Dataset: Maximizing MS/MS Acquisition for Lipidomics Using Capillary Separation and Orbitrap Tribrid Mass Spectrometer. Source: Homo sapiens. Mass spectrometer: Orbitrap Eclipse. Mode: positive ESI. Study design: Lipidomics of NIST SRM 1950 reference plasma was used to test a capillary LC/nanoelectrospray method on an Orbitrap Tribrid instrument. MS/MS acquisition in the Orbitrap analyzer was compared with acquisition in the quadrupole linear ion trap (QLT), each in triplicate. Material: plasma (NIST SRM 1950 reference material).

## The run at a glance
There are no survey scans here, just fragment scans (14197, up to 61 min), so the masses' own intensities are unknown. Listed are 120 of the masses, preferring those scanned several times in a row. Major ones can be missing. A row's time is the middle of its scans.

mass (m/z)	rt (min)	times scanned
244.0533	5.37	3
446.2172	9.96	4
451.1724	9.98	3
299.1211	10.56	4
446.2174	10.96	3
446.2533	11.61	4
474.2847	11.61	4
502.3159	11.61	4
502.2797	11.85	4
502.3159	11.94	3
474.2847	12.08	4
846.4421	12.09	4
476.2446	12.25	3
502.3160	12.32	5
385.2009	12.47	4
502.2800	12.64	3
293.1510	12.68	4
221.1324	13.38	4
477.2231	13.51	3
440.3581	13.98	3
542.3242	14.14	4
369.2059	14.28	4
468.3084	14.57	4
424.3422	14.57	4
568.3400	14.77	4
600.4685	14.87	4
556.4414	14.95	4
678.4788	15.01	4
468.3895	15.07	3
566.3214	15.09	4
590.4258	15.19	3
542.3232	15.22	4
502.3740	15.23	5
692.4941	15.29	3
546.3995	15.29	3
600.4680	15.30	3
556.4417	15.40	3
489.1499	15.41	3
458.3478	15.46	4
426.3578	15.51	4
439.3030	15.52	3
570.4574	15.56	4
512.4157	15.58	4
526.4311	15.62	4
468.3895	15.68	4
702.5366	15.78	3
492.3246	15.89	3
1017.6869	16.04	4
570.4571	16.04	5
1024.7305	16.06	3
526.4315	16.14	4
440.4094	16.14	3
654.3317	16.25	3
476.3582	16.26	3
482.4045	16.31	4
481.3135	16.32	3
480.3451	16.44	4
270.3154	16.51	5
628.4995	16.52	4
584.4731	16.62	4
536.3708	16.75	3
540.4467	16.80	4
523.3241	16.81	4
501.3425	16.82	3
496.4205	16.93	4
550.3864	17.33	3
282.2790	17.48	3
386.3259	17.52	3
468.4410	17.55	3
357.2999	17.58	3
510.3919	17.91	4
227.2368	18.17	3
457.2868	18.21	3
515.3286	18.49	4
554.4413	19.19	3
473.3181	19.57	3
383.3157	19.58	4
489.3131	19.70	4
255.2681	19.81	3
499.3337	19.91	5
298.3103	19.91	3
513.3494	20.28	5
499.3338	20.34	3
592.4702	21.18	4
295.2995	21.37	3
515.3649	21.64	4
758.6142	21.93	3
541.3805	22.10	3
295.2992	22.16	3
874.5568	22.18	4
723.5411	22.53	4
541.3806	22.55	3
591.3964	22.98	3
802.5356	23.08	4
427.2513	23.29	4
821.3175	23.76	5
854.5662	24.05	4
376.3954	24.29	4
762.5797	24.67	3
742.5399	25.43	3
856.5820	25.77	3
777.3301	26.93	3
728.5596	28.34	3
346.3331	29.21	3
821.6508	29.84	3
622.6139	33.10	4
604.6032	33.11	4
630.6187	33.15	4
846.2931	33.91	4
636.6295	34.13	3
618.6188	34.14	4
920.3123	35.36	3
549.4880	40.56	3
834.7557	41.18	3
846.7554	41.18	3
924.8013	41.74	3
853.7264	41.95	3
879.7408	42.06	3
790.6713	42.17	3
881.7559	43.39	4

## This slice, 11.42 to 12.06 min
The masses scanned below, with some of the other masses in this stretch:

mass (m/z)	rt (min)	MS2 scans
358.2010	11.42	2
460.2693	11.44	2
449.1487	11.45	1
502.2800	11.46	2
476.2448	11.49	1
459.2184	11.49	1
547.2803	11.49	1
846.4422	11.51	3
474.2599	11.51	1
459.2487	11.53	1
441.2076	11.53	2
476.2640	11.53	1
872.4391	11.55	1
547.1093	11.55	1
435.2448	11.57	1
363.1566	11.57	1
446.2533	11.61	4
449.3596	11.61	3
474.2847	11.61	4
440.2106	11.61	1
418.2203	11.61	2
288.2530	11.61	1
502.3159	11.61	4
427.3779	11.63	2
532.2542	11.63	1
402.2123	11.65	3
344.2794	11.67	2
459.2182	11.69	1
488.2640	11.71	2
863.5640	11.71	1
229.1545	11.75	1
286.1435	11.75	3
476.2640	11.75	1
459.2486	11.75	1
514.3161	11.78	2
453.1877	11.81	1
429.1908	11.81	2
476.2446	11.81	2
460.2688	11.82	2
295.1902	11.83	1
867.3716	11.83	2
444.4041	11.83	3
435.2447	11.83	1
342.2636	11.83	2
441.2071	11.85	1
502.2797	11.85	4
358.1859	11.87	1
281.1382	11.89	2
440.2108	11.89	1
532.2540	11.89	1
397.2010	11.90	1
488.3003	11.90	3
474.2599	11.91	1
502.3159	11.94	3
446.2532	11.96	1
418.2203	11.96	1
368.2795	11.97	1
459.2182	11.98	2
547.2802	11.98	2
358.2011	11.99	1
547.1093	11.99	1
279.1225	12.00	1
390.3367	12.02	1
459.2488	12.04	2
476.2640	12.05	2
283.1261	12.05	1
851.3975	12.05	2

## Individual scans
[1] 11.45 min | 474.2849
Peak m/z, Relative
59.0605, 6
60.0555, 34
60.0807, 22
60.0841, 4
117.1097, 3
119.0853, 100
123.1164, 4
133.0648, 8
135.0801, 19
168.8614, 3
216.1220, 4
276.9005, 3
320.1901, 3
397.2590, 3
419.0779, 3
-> By mass alone: 135.0801 C9H11O+, 119.0853 C9H11+, 60.0807 C3H10N+, 59.0605 C2H7N2+.

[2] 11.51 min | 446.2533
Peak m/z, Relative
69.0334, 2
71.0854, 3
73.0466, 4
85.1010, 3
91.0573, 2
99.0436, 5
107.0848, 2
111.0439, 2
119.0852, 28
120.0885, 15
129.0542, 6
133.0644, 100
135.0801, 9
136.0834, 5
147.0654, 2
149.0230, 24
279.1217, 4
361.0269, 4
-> Best ion formula, uncertain: C25H36NO6+. Confidence 0.66.
Candidates for C25H32O6 [M+NH4]+, with the chance of each:
  Cc1ccc(C2OC(C(O)CO)C3OC(c4ccc(C)c(C)c4)OC(C)C3O2)cc1C, p=6%
  Cc1ccc(C2OC3COC(c4ccc(C(C)C)cc4)OC3C(C(O)CO)O2)cc1C, p=6%
  Cc1ccc(C2OCC3OC(c4ccc(C(C)C)cc4)OC(C(O)CO)C3O2)cc1C, p=4%
  not listed, p=84%
Peaks:
  99.0436 C5H7O2+
  119.0852 C9H11+
  129.0542 C6H9O3+
  133.0644 C9H9O+
  135.0801 C9H11O+
  149.0230 C8H5O3+

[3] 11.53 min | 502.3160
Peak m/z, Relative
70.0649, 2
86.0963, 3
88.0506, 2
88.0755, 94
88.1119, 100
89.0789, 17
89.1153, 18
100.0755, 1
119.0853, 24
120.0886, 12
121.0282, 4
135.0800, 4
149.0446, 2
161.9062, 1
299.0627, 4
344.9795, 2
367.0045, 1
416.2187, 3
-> Tentative formulas, best first: C29H44NO6+, score 0.66. Under C29H44NO6+: fragment formulas: 135.0800 C9H11O+, 121.0282 C7H5O2+, 119.0853 C9H11+.

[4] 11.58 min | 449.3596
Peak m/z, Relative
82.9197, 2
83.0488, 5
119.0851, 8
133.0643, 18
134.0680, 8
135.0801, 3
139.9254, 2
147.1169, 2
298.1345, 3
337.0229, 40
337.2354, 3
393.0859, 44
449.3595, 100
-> Best ion formula, uncertain: C26H50NaO4+.

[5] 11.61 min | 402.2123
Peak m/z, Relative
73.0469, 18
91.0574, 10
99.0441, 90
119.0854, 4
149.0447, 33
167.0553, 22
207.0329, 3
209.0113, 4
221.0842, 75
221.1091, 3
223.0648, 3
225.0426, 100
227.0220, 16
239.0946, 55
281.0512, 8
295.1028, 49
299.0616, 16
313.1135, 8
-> Reads as siloxane background ion. Confidence 0.95.

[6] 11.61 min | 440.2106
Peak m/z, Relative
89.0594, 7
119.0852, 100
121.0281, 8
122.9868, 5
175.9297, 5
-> By mass alone: 119.0852 C9H11+, 89.0594 C4H9O2+.

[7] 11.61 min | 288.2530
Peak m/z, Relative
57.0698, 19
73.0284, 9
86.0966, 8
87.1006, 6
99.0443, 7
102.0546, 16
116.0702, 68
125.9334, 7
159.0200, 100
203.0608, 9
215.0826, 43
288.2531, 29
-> Best ion formula, uncertain: C16H34NO3+. A better scan would help confirm this. Some main peaks are unassigned, so the spectrum may be mixed.

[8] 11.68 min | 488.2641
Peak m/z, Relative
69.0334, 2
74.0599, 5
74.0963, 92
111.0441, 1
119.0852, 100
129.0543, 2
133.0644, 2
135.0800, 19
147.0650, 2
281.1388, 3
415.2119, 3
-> Level 4: C27H38NO7+.
Peaks:
  119.0852 C9H11+
  135.0800 C9H11O+

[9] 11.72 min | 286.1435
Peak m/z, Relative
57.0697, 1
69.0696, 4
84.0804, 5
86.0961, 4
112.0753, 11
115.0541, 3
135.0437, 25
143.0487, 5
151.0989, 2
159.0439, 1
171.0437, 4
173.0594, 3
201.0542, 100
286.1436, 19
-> C17H19NO3, seen as [M+H]+. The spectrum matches Piperine, O=C(C=CC=Cc1ccc2c(c1)OCO2)N1CCCCC1 (MSI level 2). Belongs to Alkaloids and derivatives.
Peaks:
  69.0696 C5H9+
  84.0804 C5H10N+ tetrahydropyridinium (piperidine type)
  86.0961 C5H12N+ (piece *N1CCCCC1)
  112.0753 C6H10NO+ (piece *C(=O)N1CCCCC1)
  115.0541 C9H7+
  135.0437 C8H7O2+
  143.0487 C10H7O+
  159.0439 C10H7O2+
  171.0437 C11H7O2+
  173.0594 C11H9O2+ (piece *C=CC=Cc1ccc2c(c1)OCO2)
  201.0542 C12H9O3+ (piece *C(=O)C=CC=Cc1ccc2c(c1)OCO2)
  286.1436 C17H20NO3+ (precursor)

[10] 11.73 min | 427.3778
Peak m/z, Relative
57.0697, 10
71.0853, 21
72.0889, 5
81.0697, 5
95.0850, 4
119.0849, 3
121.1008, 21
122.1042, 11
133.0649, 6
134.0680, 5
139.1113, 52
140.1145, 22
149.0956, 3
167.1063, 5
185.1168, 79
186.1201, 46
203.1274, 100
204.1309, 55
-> Ion C26H51O4+, likely [M+H]+ of C26H50O4; structure open. Confidence 0.99. Likely class: Fatty Acyls.
Candidates for C26H50O4 [M+H]+, with the chance of each:
  bis (2ethylhexyl) sebacate, CCCCC(CC)COC(=O)CCCCCCCCC(=O)OCC(CC)CCCC, p=10%
  Dioctyl sebacate, CCCCCCCCOC(=O)CCCCCCCCC(=O)OCCCCCCCC, p=10%
  bis(6-methylheptyl) decanedioate, CC(C)CCCCCOC(=O)CCCCCCCCC(=O)OCCCCCC(C)C, p=3%
  not listed, p=77%
Peaks:
  57.0697 C4H9+
  71.0853 C5H11+
  81.0697 C6H9+
  121.1008 C9H13+
  133.0649 C9H9O+
  139.1113 C9H15O+
  167.1063 C10H15O2+
  185.1168 C10H17O3+
  203.1274 C10H19O4+

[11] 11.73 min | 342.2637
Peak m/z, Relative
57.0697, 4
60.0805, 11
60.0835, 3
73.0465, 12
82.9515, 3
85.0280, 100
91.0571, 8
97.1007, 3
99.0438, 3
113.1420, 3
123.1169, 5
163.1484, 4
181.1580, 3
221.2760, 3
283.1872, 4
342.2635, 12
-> The ion is C19H36NO4+. Confidence 1.00. Likely class: Fatty Acyls.
Peaks:
  60.0805 C3H10N+
  85.0280 C4H5O2+
  123.1169 C9H15+
  163.1484 C12H19+
  342.2635 C19H36NO4+ (precursor)

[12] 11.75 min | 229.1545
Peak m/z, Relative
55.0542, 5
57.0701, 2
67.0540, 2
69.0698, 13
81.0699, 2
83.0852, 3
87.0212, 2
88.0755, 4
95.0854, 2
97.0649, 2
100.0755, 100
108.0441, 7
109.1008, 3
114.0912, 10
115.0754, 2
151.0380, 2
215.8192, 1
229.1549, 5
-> Best ion formula, uncertain: C11H21N2O3+. Confidence 0.81.
Peaks:
  55.0542 C4H7+
  69.0698 C5H9+
  100.0755 C5H10NO+
  108.0441 C6H6NO+
  114.0912 C6H12NO+
  229.1549 C11H21N2O3+ (precursor)

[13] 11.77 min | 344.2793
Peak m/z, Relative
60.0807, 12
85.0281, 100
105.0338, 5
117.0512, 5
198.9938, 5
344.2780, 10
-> The ion is C19H38NO4+. Confidence 1.00. Likely class: Fatty Acyls.
Peaks:
  60.0807 C3H10N+
  85.0281 C4H5O2+
  105.0338 C7H5O+
  344.2780 C19H38NO4+ (precursor)

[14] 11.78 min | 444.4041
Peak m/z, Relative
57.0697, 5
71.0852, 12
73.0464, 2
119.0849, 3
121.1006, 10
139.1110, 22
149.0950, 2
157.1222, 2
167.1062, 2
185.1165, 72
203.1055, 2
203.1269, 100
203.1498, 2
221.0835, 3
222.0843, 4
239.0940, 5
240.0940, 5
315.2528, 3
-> Ion C26H54NO4+, likely [M+NH4]+ of C26H50O4; structure open. Confidence 0.96. Likely class: Fatty Acyls.
Candidates for C26H50O4 [M+NH4]+, with the chance of each:
  bis (2ethylhexyl) sebacate, CCCCC(CC)COC(=O)CCCCCCCCC(=O)OCC(CC)CCCC, p=22%
  Dioctyl sebacate, CCCCCCCCOC(=O)CCCCCCCCC(=O)OCCCCCCCC, p=8%
  not listed, p=70%
Peaks:
  57.0697 C4H9+
  71.0852 C5H11+
  121.1006 C9H13+
  139.1110 C9H15O+
  185.1165 C10H17O3+
  203.1269 C10H19O4+

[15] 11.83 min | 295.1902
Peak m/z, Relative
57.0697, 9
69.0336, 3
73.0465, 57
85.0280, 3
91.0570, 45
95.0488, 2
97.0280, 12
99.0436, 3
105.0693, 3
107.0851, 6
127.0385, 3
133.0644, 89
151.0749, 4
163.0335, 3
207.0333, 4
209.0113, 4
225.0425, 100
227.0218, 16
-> Best ion formula, uncertain: C17H27O4+. A better scan would help confirm this. Some main peaks are unassigned, so the spectrum may be mixed.

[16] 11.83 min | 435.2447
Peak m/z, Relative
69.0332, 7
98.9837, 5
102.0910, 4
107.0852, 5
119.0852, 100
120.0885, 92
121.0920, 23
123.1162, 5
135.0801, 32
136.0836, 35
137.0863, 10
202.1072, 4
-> By mass alone: 135.0801 C9H11O+, 123.1162 C9H15+, 119.0852 C9H11+, 107.0852 C8H11+, 69.0332 C4H5O+. Tentative formulas, best first: C18H35N4O8+, score 0.16.

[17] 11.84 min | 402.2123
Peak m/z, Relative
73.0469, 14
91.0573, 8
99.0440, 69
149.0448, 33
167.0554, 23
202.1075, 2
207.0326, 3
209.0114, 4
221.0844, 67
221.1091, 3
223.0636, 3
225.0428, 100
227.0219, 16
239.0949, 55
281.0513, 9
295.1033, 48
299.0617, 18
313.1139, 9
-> Reads as siloxane background ion. Confidence 0.95.

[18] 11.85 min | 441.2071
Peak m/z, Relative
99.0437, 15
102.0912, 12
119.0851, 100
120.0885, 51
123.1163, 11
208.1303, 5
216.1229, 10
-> By mass alone: 123.1163 C9H15+, 119.0851 C9H11+, 102.0912 C5H12NO+, 99.0437 C5H7O2+. Tentative formulas, best first: C17H33N2O11+, score 0.18.

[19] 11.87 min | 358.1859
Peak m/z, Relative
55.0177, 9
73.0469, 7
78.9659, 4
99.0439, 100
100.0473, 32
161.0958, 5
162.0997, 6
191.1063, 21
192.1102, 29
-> Best ion formula, uncertain: C17H28NO7+. Confidence 0.50.
Peaks:
  55.0177 C3H3O+
  99.0439 C5H7O2+
  161.0958 C11H13O+
  191.1063 C12H15O2+

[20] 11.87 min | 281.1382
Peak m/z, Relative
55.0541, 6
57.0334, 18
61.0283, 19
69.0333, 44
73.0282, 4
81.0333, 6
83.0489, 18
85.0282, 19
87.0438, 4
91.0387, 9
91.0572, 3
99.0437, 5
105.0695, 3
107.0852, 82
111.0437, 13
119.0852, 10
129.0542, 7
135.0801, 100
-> The ion is C15H21O5+. Confidence 1.00.
Candidates for C15H22O6 [M+H-H2O]+, with the chance of each:
  Cc1ccc(C2OC(CO)C(O)C(C(O)CO)O2)cc1C, p=27%
  Cc1ccc(C2OCC(O)C(C(O)C(O)CO)O2)cc1C, p=9%
  Cc1ccc(C2OCC(O)C(C(O)C(O)CO)O2)c(C)c1, p=7%
  not listed, p=57%
Peaks:
  55.0541 C4H7+
  57.0334 C3H5O+
  61.0283 C2H5O2+
  69.0333 C4H5O+
  81.0333 C5H5O+
  83.0489 C5H7O+
  85.0282 C4H5O2+
  87.0438 C4H7O2+
  91.0387 C3H7O3+
  99.0437 C5H7O2+
  107.0852 C8H11+
  111.0437 C6H7O2+
  119.0852 C9H11+
  129.0542 C6H9O3+
  135.0801 C9H11O+

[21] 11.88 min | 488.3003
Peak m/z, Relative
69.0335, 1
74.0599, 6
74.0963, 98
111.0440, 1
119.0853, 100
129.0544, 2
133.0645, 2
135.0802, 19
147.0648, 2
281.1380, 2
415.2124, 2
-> Level 4: C28H42NO6+.
Peaks:
  74.0599 C3H8NO+
  74.0963 C4H12N+
  119.0853 C9H11+
  135.0802 C9H11O+

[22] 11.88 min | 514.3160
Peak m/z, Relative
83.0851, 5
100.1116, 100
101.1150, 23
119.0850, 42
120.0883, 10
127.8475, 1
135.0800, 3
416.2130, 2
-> Best ion formula, uncertain: C30H44NO6+. Confidence 0.81.
Peaks:
  83.0851 C6H11+
  100.1116 C6H14N+
  119.0850 C9H11+

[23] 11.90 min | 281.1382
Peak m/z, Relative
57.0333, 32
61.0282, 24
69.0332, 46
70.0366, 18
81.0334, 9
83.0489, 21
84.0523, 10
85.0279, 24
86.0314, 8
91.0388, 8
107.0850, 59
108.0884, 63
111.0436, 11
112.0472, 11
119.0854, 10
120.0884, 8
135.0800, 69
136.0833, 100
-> The ion is C15H21O5+. A better scan would help confirm this. Confidence 0.97.
Candidates for C15H22O6 [M+H-H2O]+, with the chance of each:
  Cc1ccc(C2OC(CO)C(O)C(C(O)CO)O2)cc1C, p=24%
  Cc1ccc(C2OCC(O)C(C(O)C(O)CO)O2)cc1C, p=8%
  Cc1ccc(C2OCC(O)C(C(O)C(O)CO)O2)c(C)c1, p=6%
  not listed, p=62%
Peaks:
  57.0333 C3H5O+
  61.0282 C2H5O2+
  69.0332 C4H5O+
  81.0334 C5H5O+
  83.0489 C5H7O+
  85.0279 C4H5O2+
  91.0388 C3H7O3+
  107.0850 C8H11+
  111.0436 C6H7O2+
  119.0854 C9H11+
  135.0800 C9H11O+

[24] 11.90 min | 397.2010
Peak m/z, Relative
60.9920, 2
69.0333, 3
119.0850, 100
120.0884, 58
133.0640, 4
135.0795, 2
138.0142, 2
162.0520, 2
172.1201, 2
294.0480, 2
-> The ion is C24H29O5+. Confidence 0.96.
Candidates for C24H30O6 [M+H-H2O]+, with the chance of each:
  Dimethyldibenzylidene sorbitol, Cc1ccc(C2OC3COC(c4ccc(C)c(C)c4)OC3C(C(O)CO)O2)cc1C, p=21%
  Cc1ccc(C)c(C2OC3COC(c4cc(C)ccc4C)OC3C(C(O)CO)O2)c1, p=7%
  not listed, p=72%
Peaks:
  119.0850 C9H11+
  133.0640 C9H9O+

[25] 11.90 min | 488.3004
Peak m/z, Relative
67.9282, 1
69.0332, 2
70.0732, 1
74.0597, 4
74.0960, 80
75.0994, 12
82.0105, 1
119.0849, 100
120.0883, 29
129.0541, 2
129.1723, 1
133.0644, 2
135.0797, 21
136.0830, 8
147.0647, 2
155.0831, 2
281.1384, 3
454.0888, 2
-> Tentative formulas, best first: C28H42NO6+, score 0.69. Under C28H42NO6+: assigned product ions: 135.0797 C9H11O+, 119.0849 C9H11+.

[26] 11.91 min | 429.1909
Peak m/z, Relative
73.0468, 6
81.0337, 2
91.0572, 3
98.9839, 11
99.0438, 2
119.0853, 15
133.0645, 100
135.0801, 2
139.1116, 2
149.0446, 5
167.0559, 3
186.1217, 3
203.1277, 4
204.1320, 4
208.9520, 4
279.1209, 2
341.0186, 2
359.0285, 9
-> Best ion formula, uncertain: C24H29O7+. Another ion of the same compound would help confirm this. Confidence 0.80.
Peaks:
  119.0853 C9H11+
  133.0645 C9H9O+
  149.0446 C5H9O5+

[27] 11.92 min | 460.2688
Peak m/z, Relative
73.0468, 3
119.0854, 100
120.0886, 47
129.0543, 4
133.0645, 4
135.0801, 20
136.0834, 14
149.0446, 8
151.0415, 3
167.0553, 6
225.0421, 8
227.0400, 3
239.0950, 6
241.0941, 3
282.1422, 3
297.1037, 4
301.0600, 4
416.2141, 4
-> By mass alone: 135.0801 C9H11O+, 119.0854 C9H11+.

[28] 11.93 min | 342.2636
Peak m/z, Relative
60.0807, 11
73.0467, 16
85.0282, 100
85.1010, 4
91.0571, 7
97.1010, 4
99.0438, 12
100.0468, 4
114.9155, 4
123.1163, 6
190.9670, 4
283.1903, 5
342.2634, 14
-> [M+H]+ of CAR 12:1, C19H35NO4 (rule-based lipid annotation).
Peaks:
  60.0807 C3H10N+
  85.0282 C4H5O2+
  85.1010 C6H13+
  97.1010 C7H13+
  99.0438 C5H7O2+
  123.1163 C9H15+
  283.1903 C16H27O4+
  342.2634 C19H36NO4+ (precursor)

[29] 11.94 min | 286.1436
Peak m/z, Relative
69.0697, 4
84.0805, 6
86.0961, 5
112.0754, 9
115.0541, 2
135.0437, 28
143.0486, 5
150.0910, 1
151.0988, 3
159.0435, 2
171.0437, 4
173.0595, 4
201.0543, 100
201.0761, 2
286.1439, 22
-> Neutral formula C17H19NO3 ([M+H]+); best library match Piperine, SMILES O=C(C=CC=Cc1ccc2c(c1)OCO2)N1CCCCC1. (Alkaloids and derivatives).
Peaks:
  69.0697 C5H9+
  84.0805 C5H10N+ tetrahydropyridinium (piperidine type)
  86.0961 C5H12N+ (piece *N1CCCCC1)
  112.0754 C6H10NO+ (piece *C(=O)N1CCCCC1)
  115.0541 C9H7+
  135.0437 C8H7O2+
  143.0486 C10H7O+
  150.0910 C9H12NO+
  159.0435 C10H7O2+
  171.0437 C11H7O2+
  173.0595 C11H9O2+ (piece *C=CC=Cc1ccc2c(c1)OCO2)
  201.0543 C12H9O3+ (piece *C(=O)C=CC=Cc1ccc2c(c1)OCO2)
  286.1439 C17H20NO3+ (precursor)

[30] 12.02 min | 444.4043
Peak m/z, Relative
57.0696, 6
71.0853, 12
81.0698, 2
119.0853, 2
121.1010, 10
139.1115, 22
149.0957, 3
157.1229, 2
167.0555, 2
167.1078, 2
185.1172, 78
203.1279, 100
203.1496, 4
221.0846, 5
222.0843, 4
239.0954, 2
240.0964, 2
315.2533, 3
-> Ion C26H54NO4+, likely [M+NH4]+ of C26H50O4; structure open. Confidence 0.96. Likely class: Fatty Acyls.
Candidates for C26H50O4 [M+NH4]+, with the chance of each:
  bis (2ethylhexyl) sebacate, CCCCC(CC)COC(=O)CCCCCCCCC(=O)OCC(CC)CCCC, p=22%
  Dioctyl sebacate, CCCCCCCCOC(=O)CCCCCCCCC(=O)OCCCCCCCC, p=8%
  not listed, p=70%
Peaks:
  57.0696 C4H9+
  71.0853 C5H11+
  121.1010 C9H13+
  139.1115 C9H15O+
  185.1172 C10H17O3+
  203.1279 C10H19O4+

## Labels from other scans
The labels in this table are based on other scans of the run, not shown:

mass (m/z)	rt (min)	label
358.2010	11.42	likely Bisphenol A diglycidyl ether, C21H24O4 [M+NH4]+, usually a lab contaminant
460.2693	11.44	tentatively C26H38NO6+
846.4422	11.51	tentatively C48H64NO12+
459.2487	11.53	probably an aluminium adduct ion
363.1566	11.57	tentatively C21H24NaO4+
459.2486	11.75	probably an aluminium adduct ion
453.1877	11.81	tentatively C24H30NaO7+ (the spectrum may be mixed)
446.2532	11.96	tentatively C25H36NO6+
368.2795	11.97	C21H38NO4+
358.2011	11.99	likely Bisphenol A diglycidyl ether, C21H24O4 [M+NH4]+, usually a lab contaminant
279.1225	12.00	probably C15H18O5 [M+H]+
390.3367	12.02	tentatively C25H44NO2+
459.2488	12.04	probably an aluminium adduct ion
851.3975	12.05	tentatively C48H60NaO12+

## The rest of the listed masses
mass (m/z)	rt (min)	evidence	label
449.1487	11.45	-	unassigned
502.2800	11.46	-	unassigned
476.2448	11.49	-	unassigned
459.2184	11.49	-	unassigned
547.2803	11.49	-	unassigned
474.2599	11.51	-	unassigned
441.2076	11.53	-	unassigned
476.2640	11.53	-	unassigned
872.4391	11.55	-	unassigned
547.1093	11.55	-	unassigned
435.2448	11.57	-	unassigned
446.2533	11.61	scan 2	tentatively C25H36NO6+
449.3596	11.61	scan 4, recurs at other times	tentatively C26H50NaO4+ (perhaps background, or a peak's tail)
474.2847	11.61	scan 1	unassigned
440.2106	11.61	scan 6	unassigned
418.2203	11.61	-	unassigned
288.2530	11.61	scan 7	tentatively C16H34NO3+ (the spectrum may be mixed)
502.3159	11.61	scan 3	unassigned
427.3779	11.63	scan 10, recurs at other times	probably C26H50O4 [M+H]+ (perhaps background, or a peak's tail)
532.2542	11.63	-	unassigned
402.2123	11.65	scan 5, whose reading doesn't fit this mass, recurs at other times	unassigned (perhaps background, or a peak's tail)
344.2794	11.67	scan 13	C19H38NO4+
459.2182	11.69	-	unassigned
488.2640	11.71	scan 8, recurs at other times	C27H38NO7+ (perhaps background, or a peak's tail)
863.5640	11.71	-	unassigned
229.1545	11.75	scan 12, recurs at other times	tentatively C11H21N2O3+ (perhaps background, or a peak's tail)
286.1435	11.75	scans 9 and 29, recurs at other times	putatively Piperine, C17H19NO3 [M+H]+ (perhaps background, or a peak's tail)
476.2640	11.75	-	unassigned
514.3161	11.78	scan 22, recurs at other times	tentatively C30H44NO6+ (perhaps background, or a peak's tail)
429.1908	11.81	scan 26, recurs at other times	tentatively C24H29O7+ (perhaps background, or a peak's tail)
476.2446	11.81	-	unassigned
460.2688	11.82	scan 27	unassigned
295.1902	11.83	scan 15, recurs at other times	tentatively C17H27O4+ (the spectrum may be mixed) (perhaps background, or a peak's tail)
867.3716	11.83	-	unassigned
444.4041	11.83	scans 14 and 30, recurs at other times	probably C26H50O4 [M+NH4]+ (perhaps background, or a peak's tail)
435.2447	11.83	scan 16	unassigned
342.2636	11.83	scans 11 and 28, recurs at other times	CAR 12:1, C19H35NO4 [M+H]+ (perhaps background, or a peak's tail)
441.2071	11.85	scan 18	unassigned
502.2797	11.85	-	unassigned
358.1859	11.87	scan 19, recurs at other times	tentatively C17H28NO7+ (perhaps background, or a peak's tail)
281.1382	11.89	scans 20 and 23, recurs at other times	C15H21O5+ (perhaps background, or a peak's tail)
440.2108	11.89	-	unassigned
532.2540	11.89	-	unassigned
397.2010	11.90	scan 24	C24H29O5+
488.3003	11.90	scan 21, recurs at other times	C28H42NO6+ (perhaps background, or a peak's tail)
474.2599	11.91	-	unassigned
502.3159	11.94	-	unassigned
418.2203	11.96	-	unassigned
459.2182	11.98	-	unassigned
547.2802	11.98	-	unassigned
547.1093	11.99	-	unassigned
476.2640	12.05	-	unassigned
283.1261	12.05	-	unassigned